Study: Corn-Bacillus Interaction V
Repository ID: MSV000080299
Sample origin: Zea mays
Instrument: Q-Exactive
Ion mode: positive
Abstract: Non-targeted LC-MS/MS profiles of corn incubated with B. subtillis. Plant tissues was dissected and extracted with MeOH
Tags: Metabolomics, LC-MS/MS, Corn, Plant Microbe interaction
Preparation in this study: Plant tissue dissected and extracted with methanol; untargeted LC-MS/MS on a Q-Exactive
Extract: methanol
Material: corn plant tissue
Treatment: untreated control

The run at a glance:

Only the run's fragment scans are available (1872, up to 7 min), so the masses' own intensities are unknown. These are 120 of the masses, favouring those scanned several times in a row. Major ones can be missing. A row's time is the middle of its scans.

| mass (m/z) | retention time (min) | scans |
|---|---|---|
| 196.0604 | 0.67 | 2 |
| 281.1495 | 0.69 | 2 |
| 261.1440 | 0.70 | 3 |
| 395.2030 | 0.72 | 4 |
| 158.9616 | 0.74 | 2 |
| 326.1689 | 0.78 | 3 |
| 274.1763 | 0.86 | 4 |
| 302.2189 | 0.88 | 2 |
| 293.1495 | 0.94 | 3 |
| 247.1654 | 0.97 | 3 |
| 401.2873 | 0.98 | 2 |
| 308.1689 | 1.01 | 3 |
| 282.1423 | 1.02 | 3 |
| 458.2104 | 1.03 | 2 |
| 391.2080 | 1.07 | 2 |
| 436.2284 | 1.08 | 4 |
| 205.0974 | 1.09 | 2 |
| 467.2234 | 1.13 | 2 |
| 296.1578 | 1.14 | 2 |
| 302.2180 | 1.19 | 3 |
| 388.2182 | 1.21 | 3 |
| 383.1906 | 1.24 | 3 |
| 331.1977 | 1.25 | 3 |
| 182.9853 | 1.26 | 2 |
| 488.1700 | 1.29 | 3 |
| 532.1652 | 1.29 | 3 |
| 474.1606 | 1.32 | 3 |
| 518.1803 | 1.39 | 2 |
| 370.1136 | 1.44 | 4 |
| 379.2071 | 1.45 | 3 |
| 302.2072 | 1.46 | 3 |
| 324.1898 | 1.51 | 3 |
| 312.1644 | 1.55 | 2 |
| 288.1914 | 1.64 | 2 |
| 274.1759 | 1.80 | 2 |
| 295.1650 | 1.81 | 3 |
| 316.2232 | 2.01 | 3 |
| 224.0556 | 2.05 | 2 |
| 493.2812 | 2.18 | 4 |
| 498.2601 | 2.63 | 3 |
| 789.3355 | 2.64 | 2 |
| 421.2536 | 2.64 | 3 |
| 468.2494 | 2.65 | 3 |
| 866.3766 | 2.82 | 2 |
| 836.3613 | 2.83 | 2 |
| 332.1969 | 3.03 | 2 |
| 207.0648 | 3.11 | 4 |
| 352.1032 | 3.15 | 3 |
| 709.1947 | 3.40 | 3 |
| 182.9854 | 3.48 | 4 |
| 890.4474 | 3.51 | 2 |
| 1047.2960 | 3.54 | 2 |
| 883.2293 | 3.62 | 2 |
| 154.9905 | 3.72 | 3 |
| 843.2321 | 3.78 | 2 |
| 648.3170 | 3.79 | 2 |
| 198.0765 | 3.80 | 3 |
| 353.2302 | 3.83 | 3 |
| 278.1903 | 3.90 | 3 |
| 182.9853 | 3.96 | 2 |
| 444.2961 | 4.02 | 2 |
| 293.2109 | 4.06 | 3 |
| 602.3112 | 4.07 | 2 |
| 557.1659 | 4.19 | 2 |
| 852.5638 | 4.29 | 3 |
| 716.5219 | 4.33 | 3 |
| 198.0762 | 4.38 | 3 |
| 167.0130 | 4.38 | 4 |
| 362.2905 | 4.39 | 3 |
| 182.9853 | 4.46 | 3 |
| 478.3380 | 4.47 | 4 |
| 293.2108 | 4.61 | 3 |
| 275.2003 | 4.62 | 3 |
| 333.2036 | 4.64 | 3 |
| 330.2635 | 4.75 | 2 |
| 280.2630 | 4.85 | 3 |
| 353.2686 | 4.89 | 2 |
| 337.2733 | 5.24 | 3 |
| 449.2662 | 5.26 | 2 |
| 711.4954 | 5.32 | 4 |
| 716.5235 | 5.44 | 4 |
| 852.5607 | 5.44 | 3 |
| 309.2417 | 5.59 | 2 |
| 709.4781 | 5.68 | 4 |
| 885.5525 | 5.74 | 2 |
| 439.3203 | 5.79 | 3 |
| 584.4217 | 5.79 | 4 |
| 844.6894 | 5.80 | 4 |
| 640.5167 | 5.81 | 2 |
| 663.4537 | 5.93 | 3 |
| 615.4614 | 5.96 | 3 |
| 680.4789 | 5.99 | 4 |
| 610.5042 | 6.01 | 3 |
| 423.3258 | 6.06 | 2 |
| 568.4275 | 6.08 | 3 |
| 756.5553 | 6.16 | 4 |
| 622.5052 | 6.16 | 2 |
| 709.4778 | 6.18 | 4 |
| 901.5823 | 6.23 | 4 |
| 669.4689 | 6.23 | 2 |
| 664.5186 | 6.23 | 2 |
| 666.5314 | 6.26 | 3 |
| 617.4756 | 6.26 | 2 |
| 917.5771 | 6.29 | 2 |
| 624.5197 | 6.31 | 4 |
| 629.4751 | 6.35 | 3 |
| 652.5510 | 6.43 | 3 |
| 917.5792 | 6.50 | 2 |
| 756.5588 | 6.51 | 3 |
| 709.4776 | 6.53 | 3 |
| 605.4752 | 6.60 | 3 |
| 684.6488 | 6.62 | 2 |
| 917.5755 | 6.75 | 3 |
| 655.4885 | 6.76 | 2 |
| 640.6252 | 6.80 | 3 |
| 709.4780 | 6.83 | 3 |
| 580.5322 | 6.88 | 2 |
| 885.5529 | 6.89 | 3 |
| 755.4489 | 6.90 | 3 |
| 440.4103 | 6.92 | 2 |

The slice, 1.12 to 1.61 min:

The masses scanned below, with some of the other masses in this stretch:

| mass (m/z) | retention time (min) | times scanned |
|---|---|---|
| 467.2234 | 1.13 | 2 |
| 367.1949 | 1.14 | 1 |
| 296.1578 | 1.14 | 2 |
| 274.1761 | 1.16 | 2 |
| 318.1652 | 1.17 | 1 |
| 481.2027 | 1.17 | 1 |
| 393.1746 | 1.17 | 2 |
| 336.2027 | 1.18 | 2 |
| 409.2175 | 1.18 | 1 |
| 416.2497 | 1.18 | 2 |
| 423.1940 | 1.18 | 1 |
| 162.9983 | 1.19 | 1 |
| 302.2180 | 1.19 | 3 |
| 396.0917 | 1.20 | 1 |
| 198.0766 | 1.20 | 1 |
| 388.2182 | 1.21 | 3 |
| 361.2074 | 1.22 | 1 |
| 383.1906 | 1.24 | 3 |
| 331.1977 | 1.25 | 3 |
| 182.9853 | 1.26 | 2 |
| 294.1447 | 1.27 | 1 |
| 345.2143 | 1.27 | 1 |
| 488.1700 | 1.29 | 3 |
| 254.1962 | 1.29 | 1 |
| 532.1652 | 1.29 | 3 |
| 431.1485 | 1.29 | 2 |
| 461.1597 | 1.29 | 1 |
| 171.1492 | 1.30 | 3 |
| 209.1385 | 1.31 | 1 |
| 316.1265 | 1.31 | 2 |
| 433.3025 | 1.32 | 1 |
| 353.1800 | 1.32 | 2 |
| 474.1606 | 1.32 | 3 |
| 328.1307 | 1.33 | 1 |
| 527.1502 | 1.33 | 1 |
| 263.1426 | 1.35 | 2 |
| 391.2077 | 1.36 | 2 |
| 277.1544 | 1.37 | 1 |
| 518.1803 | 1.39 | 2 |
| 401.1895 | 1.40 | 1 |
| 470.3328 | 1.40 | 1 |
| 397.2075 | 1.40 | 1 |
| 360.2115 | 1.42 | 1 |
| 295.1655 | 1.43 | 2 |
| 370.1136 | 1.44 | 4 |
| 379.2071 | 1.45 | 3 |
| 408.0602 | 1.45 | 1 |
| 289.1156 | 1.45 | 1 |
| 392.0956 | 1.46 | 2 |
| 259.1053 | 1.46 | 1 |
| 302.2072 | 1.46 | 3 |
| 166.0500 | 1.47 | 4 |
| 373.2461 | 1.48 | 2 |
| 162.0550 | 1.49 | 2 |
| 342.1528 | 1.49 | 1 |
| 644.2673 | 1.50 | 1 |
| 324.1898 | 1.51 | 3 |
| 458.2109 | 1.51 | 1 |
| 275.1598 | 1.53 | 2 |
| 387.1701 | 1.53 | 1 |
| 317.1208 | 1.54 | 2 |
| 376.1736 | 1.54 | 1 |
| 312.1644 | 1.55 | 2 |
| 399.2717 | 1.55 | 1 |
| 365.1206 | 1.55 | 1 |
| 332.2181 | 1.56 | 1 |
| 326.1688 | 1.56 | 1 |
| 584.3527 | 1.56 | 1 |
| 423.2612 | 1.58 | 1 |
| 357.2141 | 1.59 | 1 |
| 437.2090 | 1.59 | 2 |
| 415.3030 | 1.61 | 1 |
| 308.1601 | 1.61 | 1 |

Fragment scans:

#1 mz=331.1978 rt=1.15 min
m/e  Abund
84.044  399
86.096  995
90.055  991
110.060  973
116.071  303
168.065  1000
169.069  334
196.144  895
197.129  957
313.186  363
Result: Fragments: 197.129 C10H17N2O2+, 196.144 C10H18N3O+, 168.065 C8H10NO3+, 110.060 C6H8NO+, 90.055 C3H8NO2+, 86.096 C5H12N+. Ion C14H27N4O5+, likely [M+H]+ of C14H26N4O5; structure open. (p = 0.95)

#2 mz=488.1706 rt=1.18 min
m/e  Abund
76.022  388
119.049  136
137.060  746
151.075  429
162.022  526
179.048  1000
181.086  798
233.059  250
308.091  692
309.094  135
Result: Assigned product ions: 181.086 C10H13O3+, 162.022 C5H8NO3S+, 151.075 C9H11O2+, 137.060 C8H9O2+. Ion C20H30N3O9S+, likely [M+H]+ of C20H29N3O9S; structure open. (p = 0.99). Likely class: Carboxylic acids and derivatives.
Ranked candidates for C20H29N3O9S [M+H]+:
  COc1cc(C(CCO)SCC(NC(=O)CCC(N)C(=O)O)C(=O)NCC(=O)O)ccc1O (in silico) 0.18
  COc1cc(CC(CO)SCC(NC(=O)CCC(N)C(=O)O)C(=O)NCC(=O)O)ccc1O 0.06
  none of these 0.76

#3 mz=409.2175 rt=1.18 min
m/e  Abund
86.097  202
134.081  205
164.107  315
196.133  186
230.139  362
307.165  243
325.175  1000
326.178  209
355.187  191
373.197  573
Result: Mass differences fit 2 H2O to 373.197, 3 H2O to 355.187. Ranked ion formulas (unconfirmed): C17H33N2O9+, score 0.67. If right, neutral C17H32N2O9, [M+H]+. Under C17H33N2O9+: fragment formulas: 373.197 C17H29N2O7+, 325.175 C16H25N2O5+, 230.139 C11H20NO4+. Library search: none.

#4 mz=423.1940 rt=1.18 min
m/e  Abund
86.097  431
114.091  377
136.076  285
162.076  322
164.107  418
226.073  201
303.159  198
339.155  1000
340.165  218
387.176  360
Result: Assigned product ions: 339.155 C16H23N2O6+, 86.097 C5H12N+. Ion C17H31N2O10+, likely [M+H]+ of C17H30N2O10; structure open. (p = 0.88). Likely class: Carboxylic acids and derivatives.
Ranked candidates for C17H30N2O10 [M+H]+:
  N-Fructosyl isoleucylglutamate, CCC(C)C(NCC1(O)OCC(O)C(O)C1O)C(=O)NC(CCC(=O)O)C(=O)O 0.14
  CC(C)CC(NCC(=O)C(O)C(O)C(O)CO)C(=O)NC(CCC(=O)O)C(=O)O (in silico) 0.10
  none of these 0.76

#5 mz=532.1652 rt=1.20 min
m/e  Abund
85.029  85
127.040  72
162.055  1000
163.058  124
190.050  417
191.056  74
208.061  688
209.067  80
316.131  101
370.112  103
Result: Ion C22H30NO14+, likely [M+H]+ of C22H29NO14; structure open. (p = 0.96)

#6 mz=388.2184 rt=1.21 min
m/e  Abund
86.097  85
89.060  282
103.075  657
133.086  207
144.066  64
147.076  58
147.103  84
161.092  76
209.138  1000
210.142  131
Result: Ion C15H34NO10+, likely [M+NH4]+ of C15H30O10; structure open. (p = 0.97). Likely class: Organooxygen compounds.
Ranked candidates for C15H30O10 [M+NH4]+:
  COCCOCCOCCOCCOC1OC(CO)C(O)C(O)C1O (in silico) 0.22
  none of these 0.78

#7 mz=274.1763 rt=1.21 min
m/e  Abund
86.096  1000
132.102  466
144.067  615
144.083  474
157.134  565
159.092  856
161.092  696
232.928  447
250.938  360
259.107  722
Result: Ion C12H24N3O4+, likely [M+H]+ of C12H23N3O4; structure open. (p = 0.96)

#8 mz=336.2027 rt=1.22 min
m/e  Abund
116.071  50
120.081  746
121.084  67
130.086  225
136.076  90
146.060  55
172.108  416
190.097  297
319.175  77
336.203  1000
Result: Ion C16H26N5O3+, likely [M+H]+ of C16H25N5O3; structure open. (p = 0.99). Likely class: Carboxylic acids and derivatives.
Ranked candidates for C16H25N5O3 [M+H]+:
  COC(=O)C(CCCNC(=N)N)NC(=O)C(N)Cc1ccccc1 (in silico) 0.09
  N=C(N)NCCCCC(NC(=O)C(N)Cc1ccccc1)C(=O)O (in silico) 0.04
  none of these 0.87

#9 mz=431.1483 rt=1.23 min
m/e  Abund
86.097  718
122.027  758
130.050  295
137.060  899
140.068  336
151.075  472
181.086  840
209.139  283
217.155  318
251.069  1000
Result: Ion C18H27N2O8S+, likely [M+H]+ of C18H26N2O8S; structure open. (p = 0.98). Likely class: Carboxylic acids and derivatives.
Ranked candidates for C18H26N2O8S [M+H]+:
  COc1cc(C(CCO)SCC(NC(=O)CCC(N)C(=O)O)C(=O)O)ccc1O (in silico) 0.11
  none of these 0.89

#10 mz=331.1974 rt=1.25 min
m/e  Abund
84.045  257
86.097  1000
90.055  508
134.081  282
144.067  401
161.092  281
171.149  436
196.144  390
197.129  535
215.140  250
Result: Ion C14H27N4O5+, likely [M+H]+ of C14H26N4O5; structure open. (p = 0.95)

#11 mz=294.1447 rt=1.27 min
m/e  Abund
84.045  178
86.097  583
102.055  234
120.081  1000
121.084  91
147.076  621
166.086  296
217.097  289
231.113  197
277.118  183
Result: Mass differences fit NH3 to 277.118. Likely Phe-Gln, NC(=O)CCC(NC(=O)C(N)Cc1ccccc1)C(=O)O or a close isomer (C14H19N3O4, [M+H]+). (p = 0.78) Likely class: Carboxylic acids and derivatives.

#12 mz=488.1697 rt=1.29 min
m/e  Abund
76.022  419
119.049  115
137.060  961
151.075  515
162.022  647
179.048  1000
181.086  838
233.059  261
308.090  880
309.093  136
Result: Ion C20H30N3O9S+, likely [M+H]+ of C20H29N3O9S; structure open. (p = 0.99). Likely class: Carboxylic acids and derivatives.
Ranked candidates for C20H29N3O9S [M+H]+:
  COc1cc(C(CCO)SCC(NC(=O)CCC(N)C(=O)O)C(=O)NCC(=O)O)ccc1O (in silico) 0.18
  COc1cc(CC(CO)SCC(NC(=O)CCC(N)C(=O)O)C(=O)NCC(=O)O)ccc1O 0.06
  none of these 0.76

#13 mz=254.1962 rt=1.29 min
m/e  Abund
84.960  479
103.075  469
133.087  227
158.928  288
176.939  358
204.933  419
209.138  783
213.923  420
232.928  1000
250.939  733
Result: Mass differences fit C2H7N to 209.138. Ion formula probably C11H28NO5+. A better scan would help confirm this. Some main peaks are unassigned, so the spectrum may be mixed.

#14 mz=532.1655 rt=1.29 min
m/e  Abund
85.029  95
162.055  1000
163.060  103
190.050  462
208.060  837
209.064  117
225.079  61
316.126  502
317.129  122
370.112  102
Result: Ion C22H30NO14+, likely [M+H]+ of C22H29NO14; structure open. (p = 0.93)

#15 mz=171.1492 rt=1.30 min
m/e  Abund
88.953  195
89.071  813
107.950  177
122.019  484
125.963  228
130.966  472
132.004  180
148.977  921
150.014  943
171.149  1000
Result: Ion formula probably C9H19N2O+. A better scan would help confirm this. Some main peaks are unassigned, so the spectrum may be mixed.

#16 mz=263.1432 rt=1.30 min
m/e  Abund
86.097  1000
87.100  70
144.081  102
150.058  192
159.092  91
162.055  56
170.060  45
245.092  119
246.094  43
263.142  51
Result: Likely Leu-met, CSCCC(NC(=O)C(N)CC(C)C)C(=O)O or a close isomer (C11H22N2O3S, [M+H]+). (p = 0.73). Likely class: Carboxylic acids and derivatives.
Ranked candidates for C11H22N2O3S [M+H]+:
  Leu-met, CSCCC(NC(=O)C(N)CC(C)C)C(=O)O 0.39
  H-Ile-Met-OH, CCC(C)C(N)C(=O)NC(CCSC)C(=O)O 0.06
  none of these 0.55

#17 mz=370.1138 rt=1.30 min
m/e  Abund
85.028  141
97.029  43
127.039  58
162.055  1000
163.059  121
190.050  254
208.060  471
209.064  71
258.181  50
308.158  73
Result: Ion C16H20NO9+, likely [M+H]+ of C16H19NO9; structure open. (p = 0.99).
Ranked candidates for C16H19NO9 [M+H]+:
  7-hydroxy-2-oxindole-3-acetic acid beta-glucoside, O=C(O)CC1C(=O)Nc2c(OC3OC(CO)C(O)C(O)C3O)cccc21 0.15
  none of these 0.85

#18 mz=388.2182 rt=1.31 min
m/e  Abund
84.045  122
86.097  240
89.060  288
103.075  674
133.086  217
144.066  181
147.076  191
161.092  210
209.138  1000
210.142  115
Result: The ion is C15H34NO10+. (p = 0.99) Likely class: Organooxygen compounds.

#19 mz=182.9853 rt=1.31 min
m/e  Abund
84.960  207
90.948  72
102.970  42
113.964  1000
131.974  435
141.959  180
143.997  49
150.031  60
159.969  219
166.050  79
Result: Reads as inorganic or metal-containing ion. (p = 0.80)

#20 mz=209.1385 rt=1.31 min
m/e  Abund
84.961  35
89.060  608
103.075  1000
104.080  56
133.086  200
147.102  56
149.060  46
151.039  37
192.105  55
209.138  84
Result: Assigned product ions: 147.102 C7H15O3+, 133.086 C6H13O3+, 103.075 C5H11O2+, 89.060 C4H9O2+. Likely COCCOCCOCCOCCO (C9H20O5, [M+H]+). (p = 0.82). Likely class: Organooxygen compounds.
Ranked candidates for C9H20O5 [M+H]+:
  COCCOCCOCCOCCO 0.82
  none of these 0.18

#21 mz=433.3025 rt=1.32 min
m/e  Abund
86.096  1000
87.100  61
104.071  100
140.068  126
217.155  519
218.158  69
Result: Ion formula probably C20H41N4O6+. This ion alone may not settle the call. (p = 0.66)

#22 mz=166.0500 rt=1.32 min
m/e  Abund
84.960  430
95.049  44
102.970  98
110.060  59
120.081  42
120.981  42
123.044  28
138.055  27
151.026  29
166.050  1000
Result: Probably not a sample metabolite as such: calcium adduct ion, CaC2H12N3O3+. (p = 0.59)

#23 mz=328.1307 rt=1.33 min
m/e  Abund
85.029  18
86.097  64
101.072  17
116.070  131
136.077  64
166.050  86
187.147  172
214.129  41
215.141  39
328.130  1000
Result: By mass alone: 116.070 C5H10NO2+, 101.072 C4H9N2O+, 85.029 C4H5O2+. Formula: undetermined. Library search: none.

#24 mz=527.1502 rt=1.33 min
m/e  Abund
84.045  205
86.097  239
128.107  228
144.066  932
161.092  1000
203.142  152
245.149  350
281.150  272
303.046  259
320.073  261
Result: By mass alone: 161.092 C6H13N2O3+, 144.066 C6H10NO3+, 86.097 C5H12N+, 84.045 C4H6NO+. Ranked ion formulas (unconfirmed): C22H27N2O13+, score 0.40. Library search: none.

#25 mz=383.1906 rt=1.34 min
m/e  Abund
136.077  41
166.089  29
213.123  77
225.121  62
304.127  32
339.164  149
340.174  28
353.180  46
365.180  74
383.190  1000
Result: Mass differences fit H2O to 365.180, CH2O to 353.180. Ion formula probably C15H28N4NaO6+. (p = 0.51)

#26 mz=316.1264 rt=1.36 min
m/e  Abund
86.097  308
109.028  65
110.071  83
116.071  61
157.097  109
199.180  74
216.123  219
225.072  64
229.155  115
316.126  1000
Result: Comes out with scan 11, and together they fit one molecule, C14H19N3O4, as [M+H]+ there and [M+Na]+ here. From this scan alone: By mass alone: 116.071 C5H10NO2+, 86.097 C5H12N+. Formula: undetermined. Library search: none.

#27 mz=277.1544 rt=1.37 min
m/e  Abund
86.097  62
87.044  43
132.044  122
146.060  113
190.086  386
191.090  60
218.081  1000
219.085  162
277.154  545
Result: Mass differences fit C3H9N to 218.081. Ion formula probably C15H21N2O3+. (p = 0.81).
Ranked candidates for C15H21N2O3 [M]+:
  C[N+](C)(C)CCOC(=O)CC1C(=O)Nc2ccccc21 (in silico) 0.13
  none of these 0.87

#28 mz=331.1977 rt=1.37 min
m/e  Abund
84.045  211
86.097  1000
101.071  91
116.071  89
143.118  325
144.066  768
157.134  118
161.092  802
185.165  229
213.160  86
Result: Ion C14H27N4O5+, likely [M+H]+ of C14H26N4O5; structure open. (p = 0.96)

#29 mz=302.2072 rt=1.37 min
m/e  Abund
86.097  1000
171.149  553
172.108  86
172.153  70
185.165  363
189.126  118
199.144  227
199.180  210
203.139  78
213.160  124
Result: Ion C14H28N3O4+, likely [M+H]+ of C14H27N3O4; structure open. (p = 0.95) Likely class: Polypeptides.

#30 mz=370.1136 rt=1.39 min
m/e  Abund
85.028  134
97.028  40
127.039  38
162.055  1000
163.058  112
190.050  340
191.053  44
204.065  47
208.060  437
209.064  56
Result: Fragment formulas: 208.060 C10H10NO4+, 204.065 C11H10NO3+, 190.050 C10H8NO3+, 162.055 C9H8NO2+, 85.028 C4H5O2+. Ion C16H20NO9+, likely [M+H]+ of C16H19NO9; structure open. (p = 1.00). Likely class: Indoles and derivatives.
Ranked candidates for C16H19NO9 [M+H]+:
  7-hydroxy-2-oxindole-3-acetic acid beta-glucoside, O=C(O)CC1C(=O)Nc2c(OC3OC(CO)C(O)C(O)C3O)cccc21 0.15
  none of these 0.85

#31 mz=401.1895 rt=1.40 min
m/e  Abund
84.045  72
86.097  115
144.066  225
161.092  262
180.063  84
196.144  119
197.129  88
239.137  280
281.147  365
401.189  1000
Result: Mass differences fit C6H10O5 to 239.137. By mass alone: 161.092 C6H13N2O3+, 144.066 C6H10NO3+, 86.097 C5H12N+, 84.045 C4H6NO+. Formula: undetermined. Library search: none.

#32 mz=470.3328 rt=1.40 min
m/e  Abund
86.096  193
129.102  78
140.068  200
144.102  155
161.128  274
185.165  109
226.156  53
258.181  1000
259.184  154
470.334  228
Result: Ion C23H44N5O5+, likely [M+H]+ of C23H43N5O5; structure open. (p = 0.81)

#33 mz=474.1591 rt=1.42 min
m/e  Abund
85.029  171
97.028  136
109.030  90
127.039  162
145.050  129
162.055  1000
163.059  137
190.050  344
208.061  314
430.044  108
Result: Assigned ions: 208.061 C10H10NO4+, 190.050 C10H8NO3+, 162.055 C9H8NO2+. Ion formula probably C20H28NO12+. (p = 0.66)

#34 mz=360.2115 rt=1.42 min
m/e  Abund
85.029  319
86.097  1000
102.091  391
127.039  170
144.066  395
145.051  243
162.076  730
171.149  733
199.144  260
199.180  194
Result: Ion formula probably C16H30N3O6+. This spectrum alone may not be enough to confirm it. (p = 0.51)

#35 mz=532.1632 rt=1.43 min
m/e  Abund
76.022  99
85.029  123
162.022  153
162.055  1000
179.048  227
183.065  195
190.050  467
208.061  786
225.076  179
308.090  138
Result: Assigned ions: 208.061 C10H10NO4+, 190.050 C10H8NO3+, 162.055 C9H8NO2+. Ion C22H30NO14+, likely [M+H]+ of C22H29NO14; structure open. (p = 0.78)

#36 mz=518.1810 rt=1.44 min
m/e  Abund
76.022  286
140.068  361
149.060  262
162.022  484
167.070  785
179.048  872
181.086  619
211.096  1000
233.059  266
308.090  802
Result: Ion C21H32N3O10S+, likely [M+H]+ of C21H31N3O10S; structure open. (p = 0.88).
Ranked candidates for C21H31N3O10S [M+H]+:
  COc1cc(C(CCO)SCC(NC(=O)CCC(N)C(=O)O)C(=O)NCC(=O)O)cc(OC)c1O (in silico) 0.22
  none of these 0.78

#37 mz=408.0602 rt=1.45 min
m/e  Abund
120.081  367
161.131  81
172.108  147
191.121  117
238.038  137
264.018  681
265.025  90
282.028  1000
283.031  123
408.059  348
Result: By mass alone: 120.081 C8H10N+. Formula: undetermined. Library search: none.

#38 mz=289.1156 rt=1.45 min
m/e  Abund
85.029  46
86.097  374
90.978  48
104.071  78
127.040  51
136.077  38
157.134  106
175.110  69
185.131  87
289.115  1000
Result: By mass alone: 104.071 C4H10NO2+, 86.097 C5H12N+, 85.029 C4H5O2+. Formula: undetermined. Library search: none.

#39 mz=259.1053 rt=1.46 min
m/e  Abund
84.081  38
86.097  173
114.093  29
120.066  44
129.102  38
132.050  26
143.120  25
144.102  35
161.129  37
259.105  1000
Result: Ion C12H16N2NaO3+, likely [M+Na]+ of C12H16N2O3; structure open. (p = 0.88) Likely class: Carboxylic acids and derivatives. This ion alone may not settle the call.

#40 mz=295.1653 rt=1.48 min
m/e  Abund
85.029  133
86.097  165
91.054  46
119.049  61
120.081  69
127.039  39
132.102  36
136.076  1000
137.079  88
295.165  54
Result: Marker ions: 136.076 tyrosine immonium, 86.097 leucine/isoleucine immonium. C15H22N2O4, seen as [M+H]+. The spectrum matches H-Tyr-Leu-OH, CC(C)CC(NC(=O)C(N)Cc1ccc(O)cc1)C(=O)O (MSI level 2). Ambiguous: H-Tyr-Ile-OH (CCC(C)C(NC(=O)C(N)Cc1ccc(O)cc1)C(=O)O) fits too. Belongs to Carboxylic acids and derivatives.

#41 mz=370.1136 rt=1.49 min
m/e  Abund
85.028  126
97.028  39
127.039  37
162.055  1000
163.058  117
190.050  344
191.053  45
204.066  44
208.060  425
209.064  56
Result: Ion C16H20NO9+, likely [M+H]+ of C16H19NO9; structure open. (p = 1.00). Likely class: Indoles and derivatives.
Ranked candidates for C16H19NO9 [M+H]+:
  7-hydroxy-2-oxindole-3-acetic acid beta-glucoside, O=C(O)CC1C(=O)Nc2c(OC3OC(CO)C(O)C(O)C3O)cccc21 0.15
  none of these 0.85

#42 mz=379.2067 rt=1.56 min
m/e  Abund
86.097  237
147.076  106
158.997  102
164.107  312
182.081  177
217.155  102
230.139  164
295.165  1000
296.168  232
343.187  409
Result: Mass differences fit 2 H2O to 343.187, C6H10O5 to 217.155. By mass alone: 147.076 C5H11N2O3+, 86.097 C5H12N+. Ranked ion formulas (unconfirmed): C16H31N2O8+, score 0.62. If right, neutral C16H30N2O8, [M+H]+. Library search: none.

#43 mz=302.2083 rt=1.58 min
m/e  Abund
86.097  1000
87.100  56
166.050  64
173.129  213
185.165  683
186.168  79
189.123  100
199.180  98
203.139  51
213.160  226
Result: Assigned ions: 185.165 C10H21N2O+, 86.097 C5H12N+. Ion C14H28N3O4+, likely [M+H]+ of C14H27N3O4; structure open. (p = 0.97) Likely class: Polypeptides.

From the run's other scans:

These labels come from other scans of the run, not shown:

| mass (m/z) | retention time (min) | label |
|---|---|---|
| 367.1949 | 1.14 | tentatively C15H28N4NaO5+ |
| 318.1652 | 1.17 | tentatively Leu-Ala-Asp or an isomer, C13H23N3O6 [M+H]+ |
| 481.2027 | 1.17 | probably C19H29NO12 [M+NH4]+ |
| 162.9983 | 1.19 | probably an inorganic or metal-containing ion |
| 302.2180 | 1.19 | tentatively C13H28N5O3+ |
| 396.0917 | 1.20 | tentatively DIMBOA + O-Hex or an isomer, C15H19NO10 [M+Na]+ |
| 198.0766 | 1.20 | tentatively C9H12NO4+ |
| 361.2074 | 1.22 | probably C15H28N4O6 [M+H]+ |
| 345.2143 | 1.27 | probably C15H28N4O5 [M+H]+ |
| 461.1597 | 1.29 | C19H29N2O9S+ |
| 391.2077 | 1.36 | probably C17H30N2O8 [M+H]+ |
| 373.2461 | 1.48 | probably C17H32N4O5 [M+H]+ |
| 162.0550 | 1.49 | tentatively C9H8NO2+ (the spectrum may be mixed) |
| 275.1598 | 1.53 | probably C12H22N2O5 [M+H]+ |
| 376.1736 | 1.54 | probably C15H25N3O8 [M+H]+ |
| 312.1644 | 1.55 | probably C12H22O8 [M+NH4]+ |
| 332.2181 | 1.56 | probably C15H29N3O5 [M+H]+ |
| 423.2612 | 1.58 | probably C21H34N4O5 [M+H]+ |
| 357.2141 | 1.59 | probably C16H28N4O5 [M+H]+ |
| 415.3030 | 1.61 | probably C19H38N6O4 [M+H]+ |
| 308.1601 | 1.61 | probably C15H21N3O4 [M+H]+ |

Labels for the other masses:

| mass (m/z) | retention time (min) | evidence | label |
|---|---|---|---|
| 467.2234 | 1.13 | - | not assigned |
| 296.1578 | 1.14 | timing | probably [M+Na]+ of the molecule that gives 274.1761 (C12H23N3O4) |
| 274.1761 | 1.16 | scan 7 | probably C12H23N3O4 [M+H]+ |
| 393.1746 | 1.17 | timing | probably [M+Na]+ of the molecule that gives 388.2182 (C15H30O10) |
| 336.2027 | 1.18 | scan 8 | probably C16H25N5O3 [M+H]+ |
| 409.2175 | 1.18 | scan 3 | not assigned |
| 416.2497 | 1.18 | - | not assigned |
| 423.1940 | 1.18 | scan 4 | probably C17H30N2O10 [M+H]+ |
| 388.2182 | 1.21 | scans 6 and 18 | probably C15H30O10 [M+NH4]+ |
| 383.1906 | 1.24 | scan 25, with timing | probably [M+Na]+ of the molecule that gives 361.2074 (C15H28N4O6) |
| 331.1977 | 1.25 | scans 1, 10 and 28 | probably C14H26N4O5 [M+H]+ |
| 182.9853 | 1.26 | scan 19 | probably an inorganic or metal-containing ion |
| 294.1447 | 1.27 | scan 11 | likely Phe-Gln or an isomer, C14H19N3O4 [M+H]+ |
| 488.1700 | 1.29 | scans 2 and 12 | probably C20H29N3O9S [M+H]+ |
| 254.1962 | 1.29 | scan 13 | tentatively C11H28NO5+ (the spectrum may be mixed) |
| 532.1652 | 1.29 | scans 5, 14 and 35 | probably C22H29NO14 [M+H]+ |
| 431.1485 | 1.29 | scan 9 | probably C18H26N2O8S [M+H]+ |
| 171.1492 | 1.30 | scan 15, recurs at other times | tentatively C9H19N2O+ (the spectrum may be mixed) (perhaps background, or a peak's tail) |
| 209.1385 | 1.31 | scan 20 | likely COCCOCCOCCOCCO, C9H20O5 [M+H]+, usually a lab contaminant |
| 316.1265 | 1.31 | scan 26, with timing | probably [M+Na]+ of the molecule that gives 294.1447 (likely Phe-Gln or an isomer) |
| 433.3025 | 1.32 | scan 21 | tentatively C20H41N4O6+ |
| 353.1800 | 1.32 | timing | probably [M+Na]+ of the molecule that gives 331.1977 (C14H26N4O5) |
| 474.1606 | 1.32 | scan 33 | tentatively C20H28NO12+ |
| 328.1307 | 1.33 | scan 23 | not assigned |
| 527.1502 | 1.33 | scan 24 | not assigned |
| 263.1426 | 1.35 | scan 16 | likely Leu-met or an isomer, C11H22N2O3S [M+H]+ |
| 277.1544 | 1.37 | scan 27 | tentatively C15H21N2O3+ |
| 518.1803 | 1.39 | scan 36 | probably C21H31N3O10S [M+H]+ |
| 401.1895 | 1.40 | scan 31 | not assigned |
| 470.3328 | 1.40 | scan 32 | probably C23H43N5O5 [M+H]+ |
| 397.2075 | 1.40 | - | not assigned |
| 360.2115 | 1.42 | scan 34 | tentatively C16H30N3O6+ |
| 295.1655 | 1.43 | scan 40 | putatively H-Tyr-Leu-OH or an isomer, C15H22N2O4 [M+H]+ |
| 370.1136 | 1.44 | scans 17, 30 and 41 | probably C16H19NO9 [M+H]+ |
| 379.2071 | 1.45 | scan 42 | not assigned |
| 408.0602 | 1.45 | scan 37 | not assigned |
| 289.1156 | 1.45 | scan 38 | not assigned |
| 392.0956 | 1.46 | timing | probably [M+Na]+ of the molecule that gives 370.1136 (C16H19NO9) |
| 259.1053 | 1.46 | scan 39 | probably C12H16N2O3 [M+Na]+ |
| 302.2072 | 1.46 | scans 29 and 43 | probably C14H27N3O4 [M+H]+ |
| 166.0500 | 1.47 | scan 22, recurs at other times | probably a calcium adduct ion (perhaps background, or a peak's tail) |
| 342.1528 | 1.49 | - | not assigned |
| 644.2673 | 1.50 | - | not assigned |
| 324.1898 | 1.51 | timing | probably [M+Na]+ of the molecule that gives 302.2072 (C14H27N3O4) |
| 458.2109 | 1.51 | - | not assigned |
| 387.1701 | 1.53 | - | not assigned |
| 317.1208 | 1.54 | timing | probably [M+Na]+ of the molecule that gives 312.1644 (C12H22O8) |
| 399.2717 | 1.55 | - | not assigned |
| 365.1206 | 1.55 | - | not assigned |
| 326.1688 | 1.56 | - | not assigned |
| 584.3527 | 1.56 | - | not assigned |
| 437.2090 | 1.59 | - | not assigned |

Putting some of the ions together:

- At 1.16 min, 2 masses probably come from one molecule, C12H23N3O4: 274.1761 [M+H]+ and 296.1578 [M+Na]+.
- At 1.21 min, 2 masses probably come from one molecule, C15H30O10: 388.2182 [M+NH4]+ and 393.1746 [M+Na]+.
- At 1.22 min, 2 masses probably come from one molecule, C15H28N4O6: 361.2074 [M+H]+ and 383.1906 [M+Na]+.
- At 1.25 min, 2 masses probably come from one molecule, C14H26N4O5: 331.1977 [M+H]+ and 353.1800 [M+Na]+.
- At 1.27 min, 2 masses probably come from one molecule, likely Phe-Gln or an isomer (C14H19N3O4): 294.1447 [M+H]+ and 316.1265 [M+Na]+.
- At 1.44 min, 2 masses probably come from one molecule, C16H19NO9: 370.1136 [M+H]+ and 392.0956 [M+Na]+.
- At 1.46 min, 2 masses probably come from one molecule, C14H27N3O4: 302.2072 [M+H]+ and 324.1898 [M+Na]+.
- At 1.55 min, 2 masses probably come from one molecule, C12H22O8: 312.1644 [M+NH4]+ and 317.1208 [M+Na]+.